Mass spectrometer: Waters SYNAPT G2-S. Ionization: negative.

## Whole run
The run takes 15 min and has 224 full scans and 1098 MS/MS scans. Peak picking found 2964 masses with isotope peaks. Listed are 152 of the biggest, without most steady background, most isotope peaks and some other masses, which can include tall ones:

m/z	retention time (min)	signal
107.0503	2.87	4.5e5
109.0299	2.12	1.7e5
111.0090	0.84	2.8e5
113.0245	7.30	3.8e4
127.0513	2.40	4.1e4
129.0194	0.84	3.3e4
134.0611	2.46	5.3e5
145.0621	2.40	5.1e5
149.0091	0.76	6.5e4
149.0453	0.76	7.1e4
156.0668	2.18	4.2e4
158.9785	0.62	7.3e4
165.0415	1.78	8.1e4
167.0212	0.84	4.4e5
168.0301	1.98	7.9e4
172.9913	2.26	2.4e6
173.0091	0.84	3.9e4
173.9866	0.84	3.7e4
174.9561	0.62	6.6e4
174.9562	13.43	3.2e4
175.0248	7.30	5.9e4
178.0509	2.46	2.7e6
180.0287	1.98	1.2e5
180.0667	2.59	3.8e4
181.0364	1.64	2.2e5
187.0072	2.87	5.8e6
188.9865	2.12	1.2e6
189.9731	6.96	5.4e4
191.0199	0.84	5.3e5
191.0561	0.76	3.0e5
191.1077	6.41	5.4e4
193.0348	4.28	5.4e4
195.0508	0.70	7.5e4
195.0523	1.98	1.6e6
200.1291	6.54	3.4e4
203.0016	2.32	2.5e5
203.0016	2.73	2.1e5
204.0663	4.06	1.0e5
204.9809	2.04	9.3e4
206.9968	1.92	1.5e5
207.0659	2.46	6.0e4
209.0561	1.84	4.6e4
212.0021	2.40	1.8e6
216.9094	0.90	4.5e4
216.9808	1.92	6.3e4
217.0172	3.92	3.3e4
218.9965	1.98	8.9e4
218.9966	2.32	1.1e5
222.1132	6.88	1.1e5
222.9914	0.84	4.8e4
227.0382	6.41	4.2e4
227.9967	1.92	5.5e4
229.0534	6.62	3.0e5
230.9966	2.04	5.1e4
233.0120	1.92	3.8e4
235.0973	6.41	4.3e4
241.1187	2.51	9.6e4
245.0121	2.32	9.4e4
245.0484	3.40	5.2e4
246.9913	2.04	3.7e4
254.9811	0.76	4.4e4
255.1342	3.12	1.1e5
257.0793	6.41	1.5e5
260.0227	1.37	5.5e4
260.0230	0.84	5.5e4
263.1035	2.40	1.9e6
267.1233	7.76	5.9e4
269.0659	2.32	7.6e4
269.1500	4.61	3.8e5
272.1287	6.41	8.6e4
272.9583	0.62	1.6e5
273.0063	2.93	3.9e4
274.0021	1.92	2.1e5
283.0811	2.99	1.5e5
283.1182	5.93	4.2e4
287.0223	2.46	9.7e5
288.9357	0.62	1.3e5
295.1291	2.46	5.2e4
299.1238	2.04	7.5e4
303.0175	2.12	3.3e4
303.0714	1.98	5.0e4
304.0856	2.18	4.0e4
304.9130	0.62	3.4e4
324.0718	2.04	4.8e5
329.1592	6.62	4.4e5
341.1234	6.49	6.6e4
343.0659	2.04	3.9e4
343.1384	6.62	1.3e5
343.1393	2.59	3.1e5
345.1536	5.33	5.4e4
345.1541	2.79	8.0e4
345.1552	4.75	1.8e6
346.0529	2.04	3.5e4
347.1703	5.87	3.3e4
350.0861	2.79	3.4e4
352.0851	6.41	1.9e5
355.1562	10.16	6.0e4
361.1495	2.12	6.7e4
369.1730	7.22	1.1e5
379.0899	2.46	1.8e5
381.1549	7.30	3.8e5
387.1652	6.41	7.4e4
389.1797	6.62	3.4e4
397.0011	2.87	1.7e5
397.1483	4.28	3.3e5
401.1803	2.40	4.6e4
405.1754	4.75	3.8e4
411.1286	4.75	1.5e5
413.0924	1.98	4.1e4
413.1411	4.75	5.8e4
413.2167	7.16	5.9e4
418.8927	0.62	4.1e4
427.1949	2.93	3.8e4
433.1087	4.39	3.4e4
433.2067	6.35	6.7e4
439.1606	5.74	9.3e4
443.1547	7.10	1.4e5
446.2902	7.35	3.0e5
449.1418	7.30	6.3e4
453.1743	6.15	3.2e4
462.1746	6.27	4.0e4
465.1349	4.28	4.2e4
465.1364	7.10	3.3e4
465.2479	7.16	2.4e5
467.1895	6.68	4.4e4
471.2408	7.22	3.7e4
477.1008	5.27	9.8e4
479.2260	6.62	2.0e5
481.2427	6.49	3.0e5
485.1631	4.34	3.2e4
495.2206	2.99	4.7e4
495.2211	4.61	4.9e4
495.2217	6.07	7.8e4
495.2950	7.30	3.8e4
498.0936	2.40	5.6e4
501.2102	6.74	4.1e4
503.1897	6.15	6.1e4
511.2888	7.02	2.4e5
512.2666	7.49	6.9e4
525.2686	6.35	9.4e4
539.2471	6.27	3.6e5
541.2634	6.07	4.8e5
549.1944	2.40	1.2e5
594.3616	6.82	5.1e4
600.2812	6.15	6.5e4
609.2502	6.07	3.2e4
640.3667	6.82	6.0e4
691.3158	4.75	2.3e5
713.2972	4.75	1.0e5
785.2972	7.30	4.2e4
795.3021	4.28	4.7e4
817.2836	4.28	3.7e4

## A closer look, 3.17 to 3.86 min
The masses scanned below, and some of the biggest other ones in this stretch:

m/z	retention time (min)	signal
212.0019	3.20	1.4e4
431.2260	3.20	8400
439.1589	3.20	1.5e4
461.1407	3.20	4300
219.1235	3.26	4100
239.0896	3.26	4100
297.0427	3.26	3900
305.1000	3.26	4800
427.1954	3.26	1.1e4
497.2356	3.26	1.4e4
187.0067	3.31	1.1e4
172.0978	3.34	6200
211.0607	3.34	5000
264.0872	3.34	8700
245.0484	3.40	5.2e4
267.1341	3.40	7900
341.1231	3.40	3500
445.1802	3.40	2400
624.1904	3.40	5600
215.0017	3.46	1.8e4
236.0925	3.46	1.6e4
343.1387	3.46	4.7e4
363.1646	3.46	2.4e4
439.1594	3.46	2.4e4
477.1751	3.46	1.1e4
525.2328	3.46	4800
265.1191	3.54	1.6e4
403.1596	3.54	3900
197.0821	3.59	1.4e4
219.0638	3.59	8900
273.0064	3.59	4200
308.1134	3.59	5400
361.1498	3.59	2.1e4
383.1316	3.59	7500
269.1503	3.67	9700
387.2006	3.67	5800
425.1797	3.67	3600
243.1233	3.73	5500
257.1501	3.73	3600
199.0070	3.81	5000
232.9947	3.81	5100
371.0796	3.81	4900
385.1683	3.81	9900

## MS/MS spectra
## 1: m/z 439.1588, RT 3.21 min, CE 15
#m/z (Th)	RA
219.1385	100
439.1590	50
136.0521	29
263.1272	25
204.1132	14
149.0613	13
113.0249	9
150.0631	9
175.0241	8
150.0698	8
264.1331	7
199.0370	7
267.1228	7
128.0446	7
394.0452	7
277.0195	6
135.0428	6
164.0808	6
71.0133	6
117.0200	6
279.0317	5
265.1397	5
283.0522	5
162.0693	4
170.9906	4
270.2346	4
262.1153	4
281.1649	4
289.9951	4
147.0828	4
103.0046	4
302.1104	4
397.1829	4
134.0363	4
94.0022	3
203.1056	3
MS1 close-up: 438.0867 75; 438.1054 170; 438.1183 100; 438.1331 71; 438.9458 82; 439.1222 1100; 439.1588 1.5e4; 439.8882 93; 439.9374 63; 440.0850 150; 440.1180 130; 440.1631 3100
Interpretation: Tentative composition C21H27O10-. This scan alone may not settle the call.
Assigned peaks:
- 71.0133 C3H3O2-
- 113.0249 C5H5O3-
- 117.0200 C4H5O4-
- 149.0613 C9H9O2-
- 175.0241 C6H7O6-
- 219.1385 C14H19O2-
- 263.1272 C15H19O4- loss of C6H8O6
- 267.1228 C14H19O5- loss of C7H8O5
- 277.0195 C9H9O10- loss of C12H18
- 439.1590 C21H27O10- (precursor)

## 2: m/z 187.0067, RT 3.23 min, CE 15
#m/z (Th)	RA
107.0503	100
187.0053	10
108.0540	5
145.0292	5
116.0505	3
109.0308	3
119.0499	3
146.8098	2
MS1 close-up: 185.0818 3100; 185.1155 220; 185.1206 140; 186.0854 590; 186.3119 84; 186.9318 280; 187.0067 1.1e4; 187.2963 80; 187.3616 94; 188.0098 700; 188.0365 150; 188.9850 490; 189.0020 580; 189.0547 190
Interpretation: [M-H]- of C7H8O4S, probably p-Cresol sulfate, Cc1ccc(OS(=O)(=O)O)cc1. Likely class: Organic sulfuric acids and derivatives.
Chance of each structure for C7H8O4S [M-H]-:
- p-Cresol sulfate, Cc1ccc(OS(=O)(=O)O)cc1: 83%
- none of these: 17%
Assigned peaks:
- 107.0503 C7H7O- (piece *Oc1ccc(C)cc1)
- 187.0053 C7H7O4S- (precursor)

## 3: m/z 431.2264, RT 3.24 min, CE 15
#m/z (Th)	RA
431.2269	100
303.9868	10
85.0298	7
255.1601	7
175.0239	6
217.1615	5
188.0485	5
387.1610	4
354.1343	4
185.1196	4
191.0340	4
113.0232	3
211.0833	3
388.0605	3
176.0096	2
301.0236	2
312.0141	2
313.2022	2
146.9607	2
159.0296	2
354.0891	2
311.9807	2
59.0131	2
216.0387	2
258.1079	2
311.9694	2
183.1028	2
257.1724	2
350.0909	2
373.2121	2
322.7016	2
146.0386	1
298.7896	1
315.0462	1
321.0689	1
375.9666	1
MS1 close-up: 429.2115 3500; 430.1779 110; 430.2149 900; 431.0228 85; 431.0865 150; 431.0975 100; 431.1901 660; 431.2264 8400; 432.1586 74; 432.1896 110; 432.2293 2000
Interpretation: Not annotated.

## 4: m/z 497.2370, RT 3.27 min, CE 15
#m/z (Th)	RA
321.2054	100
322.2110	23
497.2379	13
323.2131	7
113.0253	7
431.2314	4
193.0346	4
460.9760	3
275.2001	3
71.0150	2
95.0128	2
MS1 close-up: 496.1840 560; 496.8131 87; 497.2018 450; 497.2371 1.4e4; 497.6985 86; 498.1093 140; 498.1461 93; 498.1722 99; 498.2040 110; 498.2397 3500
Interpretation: Neutral losses: C6H8O6 to 321.2054.

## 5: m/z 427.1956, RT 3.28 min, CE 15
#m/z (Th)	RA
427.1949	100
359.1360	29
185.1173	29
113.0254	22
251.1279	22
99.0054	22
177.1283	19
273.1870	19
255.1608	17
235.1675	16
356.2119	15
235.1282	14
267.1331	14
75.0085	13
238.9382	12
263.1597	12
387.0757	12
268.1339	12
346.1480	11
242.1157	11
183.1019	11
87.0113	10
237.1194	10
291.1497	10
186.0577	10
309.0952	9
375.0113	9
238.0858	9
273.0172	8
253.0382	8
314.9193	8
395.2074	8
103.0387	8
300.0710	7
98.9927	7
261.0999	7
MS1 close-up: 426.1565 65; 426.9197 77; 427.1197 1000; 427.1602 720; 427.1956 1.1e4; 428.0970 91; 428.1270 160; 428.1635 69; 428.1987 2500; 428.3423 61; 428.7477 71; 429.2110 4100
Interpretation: Tentative composition C21H31O9-. This scan alone may not settle the call.

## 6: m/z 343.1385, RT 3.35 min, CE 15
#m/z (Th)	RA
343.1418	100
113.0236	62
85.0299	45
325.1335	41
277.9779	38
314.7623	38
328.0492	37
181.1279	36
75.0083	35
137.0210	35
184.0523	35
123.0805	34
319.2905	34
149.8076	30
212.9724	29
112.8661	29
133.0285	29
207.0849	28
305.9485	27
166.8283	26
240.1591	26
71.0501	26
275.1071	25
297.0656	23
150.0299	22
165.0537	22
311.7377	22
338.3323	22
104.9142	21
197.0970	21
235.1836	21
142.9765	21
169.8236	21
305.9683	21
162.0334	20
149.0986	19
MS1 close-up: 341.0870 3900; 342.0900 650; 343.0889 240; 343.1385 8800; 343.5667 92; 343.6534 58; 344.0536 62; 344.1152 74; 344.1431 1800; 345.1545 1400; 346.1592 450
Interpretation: Tentative composition C16H23O8-. This scan alone may not settle the call. Some main peaks are unassigned, so the spectrum may be mixed.

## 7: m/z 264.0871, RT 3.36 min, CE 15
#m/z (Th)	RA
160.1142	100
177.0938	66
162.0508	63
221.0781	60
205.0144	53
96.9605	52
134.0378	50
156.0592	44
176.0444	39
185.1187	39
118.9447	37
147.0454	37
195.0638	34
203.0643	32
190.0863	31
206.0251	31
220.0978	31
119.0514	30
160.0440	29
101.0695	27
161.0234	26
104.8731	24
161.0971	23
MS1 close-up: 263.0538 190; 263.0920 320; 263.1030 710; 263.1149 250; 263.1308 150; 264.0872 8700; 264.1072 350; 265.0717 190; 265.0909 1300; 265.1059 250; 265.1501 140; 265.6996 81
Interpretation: Likely formula C13H15NO5 ([M-H]-, ion C13H14NO5-). This scan alone may not settle the call.
Chance of each structure for C13H15NO5 [M-H]-:
- N-Phenylacetylglutamic acid, O=C(O)CCC(NC(=O)Cc1ccccc1)C(=O)O: 14%
- none of these: 86%
Assigned peaks:
- 119.0514 C8H7O- loss of C5H7NO4
- 147.0454 C9H7O2- loss of C4H7NO3
- 161.0234 C9H5O3- loss of C4H9NO2
- 161.0971 C11H13O- loss of C2HNO4
- 177.0938 C11H13O2- loss of C2HNO3
- 190.0863 C11H12NO2- loss of C2H2O3
- 220.0978 C12H14NO3- loss of CO2

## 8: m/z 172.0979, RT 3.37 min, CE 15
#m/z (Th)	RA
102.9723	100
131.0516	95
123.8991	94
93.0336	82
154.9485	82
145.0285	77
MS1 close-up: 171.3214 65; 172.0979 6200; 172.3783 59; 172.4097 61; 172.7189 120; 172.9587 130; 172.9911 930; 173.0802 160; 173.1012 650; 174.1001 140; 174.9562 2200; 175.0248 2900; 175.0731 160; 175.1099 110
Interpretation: Tentative composition C8H14NO3-. Some main peaks are unassigned, so the spectrum may be mixed.

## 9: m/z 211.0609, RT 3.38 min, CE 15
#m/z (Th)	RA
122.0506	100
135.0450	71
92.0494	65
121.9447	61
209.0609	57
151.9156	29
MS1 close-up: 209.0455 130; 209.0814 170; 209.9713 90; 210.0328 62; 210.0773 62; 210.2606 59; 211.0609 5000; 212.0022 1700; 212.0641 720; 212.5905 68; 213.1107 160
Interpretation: Tentative composition C10H11O5-. Some main peaks are unassigned, so the spectrum may be mixed.

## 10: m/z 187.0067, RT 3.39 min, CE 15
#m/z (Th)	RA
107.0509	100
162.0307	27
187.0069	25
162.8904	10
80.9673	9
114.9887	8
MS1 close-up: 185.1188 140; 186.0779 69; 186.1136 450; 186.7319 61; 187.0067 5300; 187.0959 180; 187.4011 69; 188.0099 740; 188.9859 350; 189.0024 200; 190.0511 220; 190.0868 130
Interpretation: Likely formula C7H8O4S ([M-H]-, ion C7H7O4S-).
Chance of each structure for C7H8O4S [M-H]-:
- p-Cresol sulfate, Cc1ccc(OS(=O)(=O)O)cc1: 26%
- o-cresol sulfate, Cc1ccccc1OS(=O)(=O)O: 13%
- 4-methyl-5-oxocyclohexa-1,3-diene-1-sulfonic acid, CC1=CC=C(S(=O)(=O)O)CC1=O: 4%
- none of these: 57%
Assigned peaks:
- 107.0509 C7H7O- loss of SO3
- 187.0069 C7H7O4S- (precursor)

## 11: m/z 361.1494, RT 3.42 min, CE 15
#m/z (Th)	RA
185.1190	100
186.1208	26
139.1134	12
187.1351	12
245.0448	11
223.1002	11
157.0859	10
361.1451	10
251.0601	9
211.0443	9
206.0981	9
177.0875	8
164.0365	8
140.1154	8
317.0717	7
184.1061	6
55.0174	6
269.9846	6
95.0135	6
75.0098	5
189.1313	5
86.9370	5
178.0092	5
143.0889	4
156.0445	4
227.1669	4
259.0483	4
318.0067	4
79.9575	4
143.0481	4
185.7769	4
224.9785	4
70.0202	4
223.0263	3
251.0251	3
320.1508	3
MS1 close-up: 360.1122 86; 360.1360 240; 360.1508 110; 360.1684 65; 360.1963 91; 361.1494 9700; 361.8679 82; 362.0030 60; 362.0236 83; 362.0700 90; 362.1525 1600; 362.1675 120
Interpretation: Tentative composition C16H25O9-.
Assigned peaks:
- 75.0098 C2H3O3-
- 95.0135 C5H3O2-
- 139.1134 C9H15O-
- 157.0859 C8H13O3-
- 185.1190 C10H17O3- loss of C6H8O6
- 187.1351 C10H19O3- loss of C6H6O6
- 211.0443 C6H11O8- loss of C10H14O
- 227.1669 C13H23O3- loss of C3H2O6
- 245.0448 C13H9O5-
- 259.0483 C10H11O8- loss of C6H14O

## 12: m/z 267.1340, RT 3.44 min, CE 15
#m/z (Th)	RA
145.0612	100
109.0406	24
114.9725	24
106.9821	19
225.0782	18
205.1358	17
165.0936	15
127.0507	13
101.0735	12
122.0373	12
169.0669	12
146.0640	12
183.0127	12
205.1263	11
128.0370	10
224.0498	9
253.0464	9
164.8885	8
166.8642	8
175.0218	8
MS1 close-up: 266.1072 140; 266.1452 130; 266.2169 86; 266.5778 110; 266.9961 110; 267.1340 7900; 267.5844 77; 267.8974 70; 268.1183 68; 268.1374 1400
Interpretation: Tentative composition C13H19N2O4-. This scan alone may not settle the call.
Assigned peaks:
- 101.0735 C4H9N2O- loss of C9H10O3
- 109.0406 C5H5N2O- loss of C8H14O3
- 127.0507 C5H7N2O2- loss of C8H12O2
- 145.0612 C5H9N2O3- loss of C8H10O
- 165.0936 C10H13O2- loss of C3H6N2O2
- 169.0669 C12H9O-
- 205.1358 C12H17N2O- loss of CH2O3

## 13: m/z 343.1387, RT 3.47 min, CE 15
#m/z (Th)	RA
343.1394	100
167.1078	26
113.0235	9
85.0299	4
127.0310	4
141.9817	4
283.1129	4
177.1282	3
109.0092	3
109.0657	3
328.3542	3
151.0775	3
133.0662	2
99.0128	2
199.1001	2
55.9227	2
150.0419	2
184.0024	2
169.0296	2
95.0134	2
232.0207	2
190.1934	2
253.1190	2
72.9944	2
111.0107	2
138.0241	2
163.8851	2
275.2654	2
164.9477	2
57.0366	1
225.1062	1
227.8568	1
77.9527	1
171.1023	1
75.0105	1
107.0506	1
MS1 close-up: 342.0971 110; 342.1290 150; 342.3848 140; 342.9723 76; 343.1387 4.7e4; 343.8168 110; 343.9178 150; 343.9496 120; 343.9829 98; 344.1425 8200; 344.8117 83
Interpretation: Likely formula C16H24O8 ([M-H]-, ion C16H23O8-).
Assigned peaks:
- 72.9944 C2HO3-
- 85.0299 C4H5O2-
- 95.0134 C5H3O2-
- 107.0506 C7H7O-
- 109.0657 C7H9O-
- 113.0235 C5H5O3-
- 133.0662 C9H9O-
- 151.0775 C9H11O2- loss of C7H12O6
- 167.1078 C10H15O2- loss of C6H8O6
- 171.1023 C9H15O3- loss of C7H8O5
- 177.1282 C12H17O- loss of C4H6O7
- 343.1394 C16H23O8- (precursor)

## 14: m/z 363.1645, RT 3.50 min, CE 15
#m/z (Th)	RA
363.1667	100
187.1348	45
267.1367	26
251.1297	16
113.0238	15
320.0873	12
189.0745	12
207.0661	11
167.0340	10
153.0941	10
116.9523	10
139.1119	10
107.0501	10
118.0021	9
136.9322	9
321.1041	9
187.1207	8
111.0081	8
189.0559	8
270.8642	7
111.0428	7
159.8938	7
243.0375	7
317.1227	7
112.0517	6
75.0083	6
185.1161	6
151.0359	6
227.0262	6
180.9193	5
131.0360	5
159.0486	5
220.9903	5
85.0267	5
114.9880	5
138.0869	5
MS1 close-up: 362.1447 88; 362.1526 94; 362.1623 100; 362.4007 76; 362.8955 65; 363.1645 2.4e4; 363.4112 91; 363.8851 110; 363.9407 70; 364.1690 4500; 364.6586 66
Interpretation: Composition C16H27O9-; not identified further. This scan alone may not settle the call.

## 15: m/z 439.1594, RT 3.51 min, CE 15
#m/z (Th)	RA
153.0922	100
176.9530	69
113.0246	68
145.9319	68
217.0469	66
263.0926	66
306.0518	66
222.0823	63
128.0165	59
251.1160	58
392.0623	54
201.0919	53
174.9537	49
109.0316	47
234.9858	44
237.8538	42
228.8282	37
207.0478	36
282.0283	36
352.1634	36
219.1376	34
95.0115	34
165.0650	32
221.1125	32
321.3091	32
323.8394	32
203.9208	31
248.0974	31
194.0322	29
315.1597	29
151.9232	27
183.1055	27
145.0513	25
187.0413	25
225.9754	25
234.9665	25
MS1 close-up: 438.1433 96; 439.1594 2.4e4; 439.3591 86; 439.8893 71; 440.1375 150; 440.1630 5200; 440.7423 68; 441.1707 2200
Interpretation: Tentative composition C21H27O10-. This scan alone may not settle the call. Some main peaks are unassigned, so the spectrum may be mixed.

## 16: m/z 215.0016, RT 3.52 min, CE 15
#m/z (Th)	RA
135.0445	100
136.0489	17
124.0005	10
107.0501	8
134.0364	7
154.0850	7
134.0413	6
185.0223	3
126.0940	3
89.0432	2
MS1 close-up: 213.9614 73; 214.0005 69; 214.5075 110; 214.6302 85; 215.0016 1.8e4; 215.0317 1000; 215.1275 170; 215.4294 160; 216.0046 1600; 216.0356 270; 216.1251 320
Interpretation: Likely formula C8H8O5S ([M-H]-, ion C8H7O5S-). This scan alone may not settle the call.
Chance of each structure for C8H8O5S [M-H]-:
- (5-ethenyl-2-hydroxyphenyl)oxidanesulfonic acid, C=Cc1ccc(O)c(OS(=O)(=O)O)c1: 19%
- (4-ethenyl-2-hydroxyphenyl) hydrogen sulfate, C=Cc1ccc(OS(=O)(=O)O)c(O)c1 (in silico): 4%
- none of these: 77%
Assigned peaks:
- 107.0501 C7H7O- loss of CO4S
- 135.0445 C8H7O2- loss of SO3

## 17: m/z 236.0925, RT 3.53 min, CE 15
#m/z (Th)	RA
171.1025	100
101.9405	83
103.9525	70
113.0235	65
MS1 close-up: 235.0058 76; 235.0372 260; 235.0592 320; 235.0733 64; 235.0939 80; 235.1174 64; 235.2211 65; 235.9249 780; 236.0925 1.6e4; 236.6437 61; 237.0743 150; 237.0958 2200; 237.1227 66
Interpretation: Composition C12H14NO4-; not identified further. This scan alone may not settle the call. Some main peaks are unassigned, so the spectrum may be mixed.

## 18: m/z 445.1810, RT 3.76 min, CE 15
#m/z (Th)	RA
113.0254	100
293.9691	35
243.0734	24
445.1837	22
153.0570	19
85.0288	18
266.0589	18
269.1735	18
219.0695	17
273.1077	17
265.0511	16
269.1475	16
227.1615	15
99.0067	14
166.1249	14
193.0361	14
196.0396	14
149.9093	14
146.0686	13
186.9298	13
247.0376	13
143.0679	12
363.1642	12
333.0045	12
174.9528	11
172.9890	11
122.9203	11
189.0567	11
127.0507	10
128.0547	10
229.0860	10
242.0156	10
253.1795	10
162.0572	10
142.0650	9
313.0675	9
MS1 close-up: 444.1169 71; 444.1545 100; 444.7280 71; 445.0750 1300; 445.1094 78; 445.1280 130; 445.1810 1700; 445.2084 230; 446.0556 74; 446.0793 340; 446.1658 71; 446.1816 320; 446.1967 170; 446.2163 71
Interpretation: Unknown. The spectrum may be mixed.

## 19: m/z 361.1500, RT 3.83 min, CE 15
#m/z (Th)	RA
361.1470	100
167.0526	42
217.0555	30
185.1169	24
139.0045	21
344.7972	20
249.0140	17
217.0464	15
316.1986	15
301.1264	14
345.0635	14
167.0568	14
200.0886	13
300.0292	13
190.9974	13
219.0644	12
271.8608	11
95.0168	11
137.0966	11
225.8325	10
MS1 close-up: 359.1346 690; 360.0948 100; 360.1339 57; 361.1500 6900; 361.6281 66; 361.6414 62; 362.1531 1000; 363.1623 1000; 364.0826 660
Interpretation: Tentative composition C16H25O9-. This scan alone may not settle the call.

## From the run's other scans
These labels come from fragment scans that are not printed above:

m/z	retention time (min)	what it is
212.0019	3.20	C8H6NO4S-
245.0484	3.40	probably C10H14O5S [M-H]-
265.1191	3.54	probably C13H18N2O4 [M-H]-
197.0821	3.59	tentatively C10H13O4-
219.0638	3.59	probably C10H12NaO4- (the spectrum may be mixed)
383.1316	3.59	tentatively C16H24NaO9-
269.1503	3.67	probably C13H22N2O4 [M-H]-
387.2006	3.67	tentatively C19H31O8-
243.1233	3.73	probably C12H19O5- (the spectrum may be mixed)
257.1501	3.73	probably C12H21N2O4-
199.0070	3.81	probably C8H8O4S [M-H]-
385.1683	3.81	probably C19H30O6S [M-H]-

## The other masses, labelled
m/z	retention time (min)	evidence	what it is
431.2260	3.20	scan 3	unknown
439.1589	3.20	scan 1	tentatively C21H27O10-
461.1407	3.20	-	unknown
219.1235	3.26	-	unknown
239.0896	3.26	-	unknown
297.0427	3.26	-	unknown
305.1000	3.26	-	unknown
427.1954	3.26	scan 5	tentatively C21H31O9-
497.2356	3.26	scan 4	unknown
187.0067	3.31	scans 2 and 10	likely p-Cresol sulfate, C7H8O4S [M-H]-
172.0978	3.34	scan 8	tentatively C8H14NO3- (the spectrum may be mixed)
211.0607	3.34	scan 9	tentatively C10H11O5- (the spectrum may be mixed)
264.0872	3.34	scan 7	probably C13H15NO5 [M-H]-
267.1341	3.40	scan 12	tentatively C13H19N2O4-
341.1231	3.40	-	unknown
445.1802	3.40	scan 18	unknown
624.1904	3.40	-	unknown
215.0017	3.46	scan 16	probably C8H8O5S [M-H]-
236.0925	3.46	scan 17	probably C12H14NO4- (the spectrum may be mixed)
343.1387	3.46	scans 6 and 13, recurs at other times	probably C16H24O8 [M-H]- (perhaps background, or a peak's tail)
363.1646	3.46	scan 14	probably C16H27O9-
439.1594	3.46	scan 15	tentatively C21H27O10- (the spectrum may be mixed)
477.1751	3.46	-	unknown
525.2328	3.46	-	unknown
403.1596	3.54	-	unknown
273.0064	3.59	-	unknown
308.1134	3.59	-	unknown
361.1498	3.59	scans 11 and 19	tentatively C16H25O9-
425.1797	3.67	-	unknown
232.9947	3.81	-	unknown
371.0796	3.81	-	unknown